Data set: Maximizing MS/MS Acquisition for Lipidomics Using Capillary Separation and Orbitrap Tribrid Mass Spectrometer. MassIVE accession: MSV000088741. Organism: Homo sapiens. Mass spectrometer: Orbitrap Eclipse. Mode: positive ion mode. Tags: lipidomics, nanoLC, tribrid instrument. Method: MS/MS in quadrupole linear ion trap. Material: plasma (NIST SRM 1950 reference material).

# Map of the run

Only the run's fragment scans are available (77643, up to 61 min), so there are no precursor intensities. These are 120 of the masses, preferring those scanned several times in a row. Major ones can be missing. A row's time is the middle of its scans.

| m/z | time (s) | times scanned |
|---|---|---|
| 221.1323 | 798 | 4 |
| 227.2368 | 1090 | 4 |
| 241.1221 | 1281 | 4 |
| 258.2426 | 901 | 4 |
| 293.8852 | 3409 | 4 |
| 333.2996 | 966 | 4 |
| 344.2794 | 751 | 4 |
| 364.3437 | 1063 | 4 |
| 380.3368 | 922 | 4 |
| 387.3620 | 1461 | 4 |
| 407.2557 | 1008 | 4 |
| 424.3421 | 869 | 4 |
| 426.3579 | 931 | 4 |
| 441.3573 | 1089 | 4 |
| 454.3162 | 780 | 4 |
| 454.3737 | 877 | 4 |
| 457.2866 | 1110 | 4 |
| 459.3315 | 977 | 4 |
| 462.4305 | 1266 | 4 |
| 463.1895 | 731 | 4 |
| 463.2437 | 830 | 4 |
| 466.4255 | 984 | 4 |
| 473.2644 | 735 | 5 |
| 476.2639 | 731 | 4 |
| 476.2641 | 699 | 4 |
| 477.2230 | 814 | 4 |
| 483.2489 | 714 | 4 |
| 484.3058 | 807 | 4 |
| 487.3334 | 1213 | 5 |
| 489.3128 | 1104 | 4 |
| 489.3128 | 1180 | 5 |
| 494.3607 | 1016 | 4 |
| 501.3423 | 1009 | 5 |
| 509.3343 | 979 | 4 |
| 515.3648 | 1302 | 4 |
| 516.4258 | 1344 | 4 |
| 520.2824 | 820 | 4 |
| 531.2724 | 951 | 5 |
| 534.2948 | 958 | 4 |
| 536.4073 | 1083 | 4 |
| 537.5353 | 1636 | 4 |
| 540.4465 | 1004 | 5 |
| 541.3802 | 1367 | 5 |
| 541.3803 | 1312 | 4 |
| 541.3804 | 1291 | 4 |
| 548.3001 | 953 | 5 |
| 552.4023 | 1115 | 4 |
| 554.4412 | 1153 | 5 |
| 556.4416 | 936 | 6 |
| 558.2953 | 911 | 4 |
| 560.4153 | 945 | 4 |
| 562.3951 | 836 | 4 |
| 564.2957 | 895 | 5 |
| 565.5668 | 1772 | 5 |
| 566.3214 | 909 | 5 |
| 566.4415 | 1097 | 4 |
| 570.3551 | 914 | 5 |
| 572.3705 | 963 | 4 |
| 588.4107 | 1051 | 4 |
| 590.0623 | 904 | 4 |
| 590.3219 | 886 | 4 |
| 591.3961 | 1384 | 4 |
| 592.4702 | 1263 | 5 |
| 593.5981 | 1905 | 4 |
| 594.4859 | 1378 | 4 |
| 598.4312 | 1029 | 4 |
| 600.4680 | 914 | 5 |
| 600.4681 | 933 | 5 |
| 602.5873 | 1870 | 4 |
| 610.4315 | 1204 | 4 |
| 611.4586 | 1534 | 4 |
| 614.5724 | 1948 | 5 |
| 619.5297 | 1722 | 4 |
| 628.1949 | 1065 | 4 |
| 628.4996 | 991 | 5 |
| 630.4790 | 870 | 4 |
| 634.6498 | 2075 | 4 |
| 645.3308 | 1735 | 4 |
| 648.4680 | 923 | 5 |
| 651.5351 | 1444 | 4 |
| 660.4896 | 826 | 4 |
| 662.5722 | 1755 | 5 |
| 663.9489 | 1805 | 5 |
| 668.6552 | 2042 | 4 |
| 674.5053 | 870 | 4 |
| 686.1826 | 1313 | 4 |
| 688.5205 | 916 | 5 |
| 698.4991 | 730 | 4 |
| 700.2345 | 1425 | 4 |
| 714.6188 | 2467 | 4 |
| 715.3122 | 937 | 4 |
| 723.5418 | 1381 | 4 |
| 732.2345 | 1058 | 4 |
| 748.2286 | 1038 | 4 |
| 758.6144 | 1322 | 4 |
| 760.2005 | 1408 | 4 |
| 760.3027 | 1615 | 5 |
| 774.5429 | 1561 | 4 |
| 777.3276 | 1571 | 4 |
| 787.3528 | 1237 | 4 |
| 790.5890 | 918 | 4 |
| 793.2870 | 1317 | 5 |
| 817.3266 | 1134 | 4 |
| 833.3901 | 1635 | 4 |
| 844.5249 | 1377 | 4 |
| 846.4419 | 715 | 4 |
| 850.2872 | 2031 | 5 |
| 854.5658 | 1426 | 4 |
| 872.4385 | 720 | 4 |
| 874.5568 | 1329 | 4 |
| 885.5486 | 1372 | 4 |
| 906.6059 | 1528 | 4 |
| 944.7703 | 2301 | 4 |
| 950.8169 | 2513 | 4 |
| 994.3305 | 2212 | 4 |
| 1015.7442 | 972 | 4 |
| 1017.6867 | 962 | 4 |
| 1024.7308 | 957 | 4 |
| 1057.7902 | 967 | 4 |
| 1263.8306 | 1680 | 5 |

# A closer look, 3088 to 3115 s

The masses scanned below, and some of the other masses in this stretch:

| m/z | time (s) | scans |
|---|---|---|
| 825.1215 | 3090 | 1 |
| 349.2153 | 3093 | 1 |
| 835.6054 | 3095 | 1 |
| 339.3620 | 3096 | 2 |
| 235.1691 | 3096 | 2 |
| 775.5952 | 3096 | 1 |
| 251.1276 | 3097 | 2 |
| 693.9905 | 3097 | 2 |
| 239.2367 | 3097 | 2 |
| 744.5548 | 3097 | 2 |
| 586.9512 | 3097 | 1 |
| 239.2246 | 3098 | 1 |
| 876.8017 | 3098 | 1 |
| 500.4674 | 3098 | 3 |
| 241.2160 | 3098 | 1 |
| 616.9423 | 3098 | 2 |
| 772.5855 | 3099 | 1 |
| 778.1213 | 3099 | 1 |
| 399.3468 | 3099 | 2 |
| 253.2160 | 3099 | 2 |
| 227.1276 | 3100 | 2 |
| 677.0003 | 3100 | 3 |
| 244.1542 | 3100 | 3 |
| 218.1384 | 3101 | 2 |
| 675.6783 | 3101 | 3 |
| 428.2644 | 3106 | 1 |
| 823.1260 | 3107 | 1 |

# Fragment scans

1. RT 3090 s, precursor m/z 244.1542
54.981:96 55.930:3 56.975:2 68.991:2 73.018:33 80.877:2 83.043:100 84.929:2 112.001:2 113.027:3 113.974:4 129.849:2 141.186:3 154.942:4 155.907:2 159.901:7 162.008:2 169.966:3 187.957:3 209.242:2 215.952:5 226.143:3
The ion is C12H22NO4+. A better scan would help confirm this. Much of the strong signal is not assigned to this ion.

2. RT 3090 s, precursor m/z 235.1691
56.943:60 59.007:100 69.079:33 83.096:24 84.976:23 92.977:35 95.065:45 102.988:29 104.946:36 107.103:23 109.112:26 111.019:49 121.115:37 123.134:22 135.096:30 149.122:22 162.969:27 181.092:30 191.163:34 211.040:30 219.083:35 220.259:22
Ion formula probably C15H23O2+. Much of the strong signal is not assigned to this ion.

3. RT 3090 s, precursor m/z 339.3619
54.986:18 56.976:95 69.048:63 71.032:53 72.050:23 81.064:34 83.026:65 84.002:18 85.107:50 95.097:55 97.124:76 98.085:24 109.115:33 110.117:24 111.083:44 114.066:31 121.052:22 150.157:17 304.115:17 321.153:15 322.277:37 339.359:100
No confident formula. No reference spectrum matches.

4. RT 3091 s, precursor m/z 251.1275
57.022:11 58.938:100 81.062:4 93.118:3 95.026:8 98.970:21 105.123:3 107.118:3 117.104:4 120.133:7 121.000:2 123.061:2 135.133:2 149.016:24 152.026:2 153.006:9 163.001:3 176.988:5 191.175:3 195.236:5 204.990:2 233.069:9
Ion formula probably C14H19O4+. Another ion of the same compound would help confirm this. Much of the strong signal is not assigned to this ion.

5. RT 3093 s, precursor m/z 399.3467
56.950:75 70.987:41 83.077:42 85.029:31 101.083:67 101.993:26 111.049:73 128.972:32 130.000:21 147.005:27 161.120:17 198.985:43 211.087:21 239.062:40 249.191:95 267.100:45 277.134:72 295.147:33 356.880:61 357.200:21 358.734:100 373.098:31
Ion formula probably C24H47O4+. A better scan would help confirm this. Much of the strong signal is not assigned to this ion.

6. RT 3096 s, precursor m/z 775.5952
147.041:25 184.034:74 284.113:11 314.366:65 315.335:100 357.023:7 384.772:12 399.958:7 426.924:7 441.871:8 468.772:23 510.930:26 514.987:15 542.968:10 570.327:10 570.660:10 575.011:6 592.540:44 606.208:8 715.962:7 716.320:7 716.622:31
Probably PC 34:2, C42H80NO8P, as [M+NH4]+.

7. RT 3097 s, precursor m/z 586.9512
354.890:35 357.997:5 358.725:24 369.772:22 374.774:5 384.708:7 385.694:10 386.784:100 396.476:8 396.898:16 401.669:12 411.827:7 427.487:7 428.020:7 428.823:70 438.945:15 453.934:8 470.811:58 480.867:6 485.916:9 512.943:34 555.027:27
Reads as inorganic or metal-containing ion. (p = 0.65)

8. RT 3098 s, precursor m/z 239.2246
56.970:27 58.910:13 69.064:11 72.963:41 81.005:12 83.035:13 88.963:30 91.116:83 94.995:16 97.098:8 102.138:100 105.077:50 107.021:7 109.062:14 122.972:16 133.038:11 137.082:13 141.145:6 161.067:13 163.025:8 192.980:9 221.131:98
No confident formula. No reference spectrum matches.

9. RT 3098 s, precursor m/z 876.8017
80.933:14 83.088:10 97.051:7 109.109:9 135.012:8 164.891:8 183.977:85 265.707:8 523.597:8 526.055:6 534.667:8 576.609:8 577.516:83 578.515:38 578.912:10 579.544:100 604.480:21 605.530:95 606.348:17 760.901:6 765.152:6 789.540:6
Ion formula probably C55H106NO6+. Much of the strong signal is not assigned to this ion.

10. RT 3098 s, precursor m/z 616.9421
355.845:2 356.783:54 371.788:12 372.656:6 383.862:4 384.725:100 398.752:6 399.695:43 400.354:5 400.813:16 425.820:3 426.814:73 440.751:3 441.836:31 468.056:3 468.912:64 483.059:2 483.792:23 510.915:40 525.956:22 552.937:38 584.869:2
Reads as inorganic or metal-containing ion. (p = 0.65)

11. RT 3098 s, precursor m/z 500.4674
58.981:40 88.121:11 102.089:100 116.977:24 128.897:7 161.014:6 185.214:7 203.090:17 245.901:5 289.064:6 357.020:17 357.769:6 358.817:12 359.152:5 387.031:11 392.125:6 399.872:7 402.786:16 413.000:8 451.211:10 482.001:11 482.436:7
Ion formula probably C30H62NO4+. Much of the strong signal is not assigned to this ion.

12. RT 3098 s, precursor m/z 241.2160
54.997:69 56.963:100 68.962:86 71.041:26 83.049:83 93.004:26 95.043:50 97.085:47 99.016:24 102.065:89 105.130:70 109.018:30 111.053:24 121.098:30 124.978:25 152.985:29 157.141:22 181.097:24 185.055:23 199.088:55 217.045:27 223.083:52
Ion formula probably C15H29O2+. Much of the strong signal is not assigned to this ion.

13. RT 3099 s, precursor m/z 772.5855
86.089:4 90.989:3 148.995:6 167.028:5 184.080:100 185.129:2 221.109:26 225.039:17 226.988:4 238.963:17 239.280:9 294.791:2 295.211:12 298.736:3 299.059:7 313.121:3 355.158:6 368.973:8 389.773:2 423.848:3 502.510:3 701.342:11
Ion formula probably C43H83NO8P+.

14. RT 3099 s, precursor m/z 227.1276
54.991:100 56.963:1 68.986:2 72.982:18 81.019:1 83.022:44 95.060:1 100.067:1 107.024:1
The ion is C12H19O4+. A better scan would help confirm this. Much of the strong signal is not assigned to this ion.

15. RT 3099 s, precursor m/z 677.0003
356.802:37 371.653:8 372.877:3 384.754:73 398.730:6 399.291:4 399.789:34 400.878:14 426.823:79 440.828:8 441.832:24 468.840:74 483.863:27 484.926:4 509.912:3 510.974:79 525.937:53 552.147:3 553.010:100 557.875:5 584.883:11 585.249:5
Reads as inorganic or metal-containing ion. (p = 0.65)

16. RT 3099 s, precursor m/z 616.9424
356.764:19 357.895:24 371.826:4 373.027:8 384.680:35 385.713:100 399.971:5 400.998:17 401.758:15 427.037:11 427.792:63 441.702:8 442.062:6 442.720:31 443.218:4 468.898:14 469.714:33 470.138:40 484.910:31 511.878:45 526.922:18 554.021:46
Reads as inorganic or metal-containing ion. (p = 0.65)

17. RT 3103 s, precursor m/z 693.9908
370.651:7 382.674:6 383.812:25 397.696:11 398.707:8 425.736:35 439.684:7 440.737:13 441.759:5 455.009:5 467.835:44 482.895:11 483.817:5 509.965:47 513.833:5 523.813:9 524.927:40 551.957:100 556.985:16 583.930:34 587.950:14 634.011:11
Reads as inorganic or metal-containing ion. (p = 0.65)

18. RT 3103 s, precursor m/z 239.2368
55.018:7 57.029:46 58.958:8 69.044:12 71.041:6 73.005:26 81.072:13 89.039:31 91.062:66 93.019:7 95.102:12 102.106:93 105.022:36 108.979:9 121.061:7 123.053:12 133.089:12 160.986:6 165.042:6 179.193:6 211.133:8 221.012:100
No confident formula. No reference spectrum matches.

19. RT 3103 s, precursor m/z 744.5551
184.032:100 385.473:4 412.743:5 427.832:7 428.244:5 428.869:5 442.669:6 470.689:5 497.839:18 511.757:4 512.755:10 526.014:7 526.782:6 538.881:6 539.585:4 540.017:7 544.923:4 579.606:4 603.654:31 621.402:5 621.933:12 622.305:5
Ion formula probably C41H79NO8P+. A better scan would help confirm this.

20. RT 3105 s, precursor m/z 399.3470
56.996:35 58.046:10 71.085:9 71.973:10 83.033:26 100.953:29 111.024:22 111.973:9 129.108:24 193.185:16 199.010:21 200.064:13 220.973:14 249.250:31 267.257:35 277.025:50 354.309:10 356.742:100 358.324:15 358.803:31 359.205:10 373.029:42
Ion formula probably C24H47O4+. A better scan would help confirm this. Much of the strong signal is not assigned to this ion.

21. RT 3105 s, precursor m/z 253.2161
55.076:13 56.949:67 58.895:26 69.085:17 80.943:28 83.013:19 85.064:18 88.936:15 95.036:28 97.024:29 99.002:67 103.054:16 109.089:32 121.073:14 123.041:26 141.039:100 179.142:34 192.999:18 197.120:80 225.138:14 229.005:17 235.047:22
Ion formula probably C16H29O2+. Much of the strong signal is not assigned to this ion.

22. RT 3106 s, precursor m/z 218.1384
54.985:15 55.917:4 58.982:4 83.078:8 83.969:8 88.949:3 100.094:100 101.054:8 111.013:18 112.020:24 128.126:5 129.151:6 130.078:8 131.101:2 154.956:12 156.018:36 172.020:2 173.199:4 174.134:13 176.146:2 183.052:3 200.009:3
Ion formula probably C10H20NO4+. Much of the strong signal is not assigned to this ion.

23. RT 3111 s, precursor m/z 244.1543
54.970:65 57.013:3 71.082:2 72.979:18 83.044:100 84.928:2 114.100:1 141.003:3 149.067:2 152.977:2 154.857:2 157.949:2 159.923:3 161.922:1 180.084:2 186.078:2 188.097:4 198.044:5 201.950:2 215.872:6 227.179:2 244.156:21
The ion is C12H22NO4+. A better scan would help confirm this. Much of the strong signal is not assigned to this ion.

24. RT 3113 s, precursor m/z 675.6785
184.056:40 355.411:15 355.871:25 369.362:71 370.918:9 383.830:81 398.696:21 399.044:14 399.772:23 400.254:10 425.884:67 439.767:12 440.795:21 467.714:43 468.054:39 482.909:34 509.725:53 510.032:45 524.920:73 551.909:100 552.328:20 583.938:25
Reads as inorganic or metal-containing ion. (p = 0.65)

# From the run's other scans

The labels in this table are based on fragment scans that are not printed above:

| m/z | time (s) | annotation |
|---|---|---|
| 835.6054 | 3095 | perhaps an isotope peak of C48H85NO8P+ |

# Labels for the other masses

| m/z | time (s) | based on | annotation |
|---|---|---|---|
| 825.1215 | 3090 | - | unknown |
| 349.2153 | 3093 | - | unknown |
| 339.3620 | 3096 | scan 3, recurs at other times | unknown (perhaps background, or a peak's tail) |
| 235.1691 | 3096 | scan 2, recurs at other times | tentatively C15H23O2+ (the spectrum may be mixed) (perhaps background, or a peak's tail) |
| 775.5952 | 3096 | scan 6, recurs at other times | likely PC 34:2, C42H80NO8P [M+NH4]+ (perhaps background, or a peak's tail) |
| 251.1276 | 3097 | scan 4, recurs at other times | tentatively C14H19O4+ (the spectrum may be mixed) (perhaps background, or a peak's tail) |
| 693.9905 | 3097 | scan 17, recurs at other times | probably an inorganic or metal-containing ion (perhaps background, or a peak's tail) |
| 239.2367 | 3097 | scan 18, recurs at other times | unknown (perhaps background, or a peak's tail) |
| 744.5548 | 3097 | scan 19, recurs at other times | tentatively C41H79NO8P+ (perhaps background, or a peak's tail) |
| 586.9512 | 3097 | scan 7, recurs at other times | probably an inorganic or metal-containing ion (perhaps background, or a peak's tail) |
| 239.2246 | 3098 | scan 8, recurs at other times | unknown (perhaps background, or a peak's tail) |
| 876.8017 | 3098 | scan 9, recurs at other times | tentatively C55H106NO6+ (the spectrum may be mixed) (perhaps background, or a peak's tail) |
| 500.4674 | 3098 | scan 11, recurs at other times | tentatively C30H62NO4+ (the spectrum may be mixed) (perhaps background, or a peak's tail) |
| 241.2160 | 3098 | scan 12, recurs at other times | tentatively C15H29O2+ (the spectrum may be mixed) (perhaps background, or a peak's tail) |
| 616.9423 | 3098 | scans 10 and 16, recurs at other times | probably an inorganic or metal-containing ion (perhaps background, or a peak's tail) |
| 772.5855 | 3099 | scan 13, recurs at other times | tentatively C43H83NO8P+ (perhaps background, or a peak's tail) |
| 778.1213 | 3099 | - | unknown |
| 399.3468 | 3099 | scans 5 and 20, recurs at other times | tentatively C24H47O4+ (the spectrum may be mixed) (perhaps background, or a peak's tail) |
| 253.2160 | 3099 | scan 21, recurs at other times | tentatively C16H29O2+ (the spectrum may be mixed) (perhaps background, or a peak's tail) |
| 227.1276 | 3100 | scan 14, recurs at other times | probably C12H19O4+ (the spectrum may be mixed) (perhaps background, or a peak's tail) |
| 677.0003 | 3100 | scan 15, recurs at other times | probably an inorganic or metal-containing ion (perhaps background, or a peak's tail) |
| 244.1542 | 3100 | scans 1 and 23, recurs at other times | probably C12H22NO4+ (the spectrum may be mixed) (perhaps background, or a peak's tail) |
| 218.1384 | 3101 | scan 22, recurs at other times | tentatively C10H20NO4+ (the spectrum may be mixed) (perhaps background, or a peak's tail) |
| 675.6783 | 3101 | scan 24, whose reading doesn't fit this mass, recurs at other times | unknown (perhaps background, or a peak's tail) |
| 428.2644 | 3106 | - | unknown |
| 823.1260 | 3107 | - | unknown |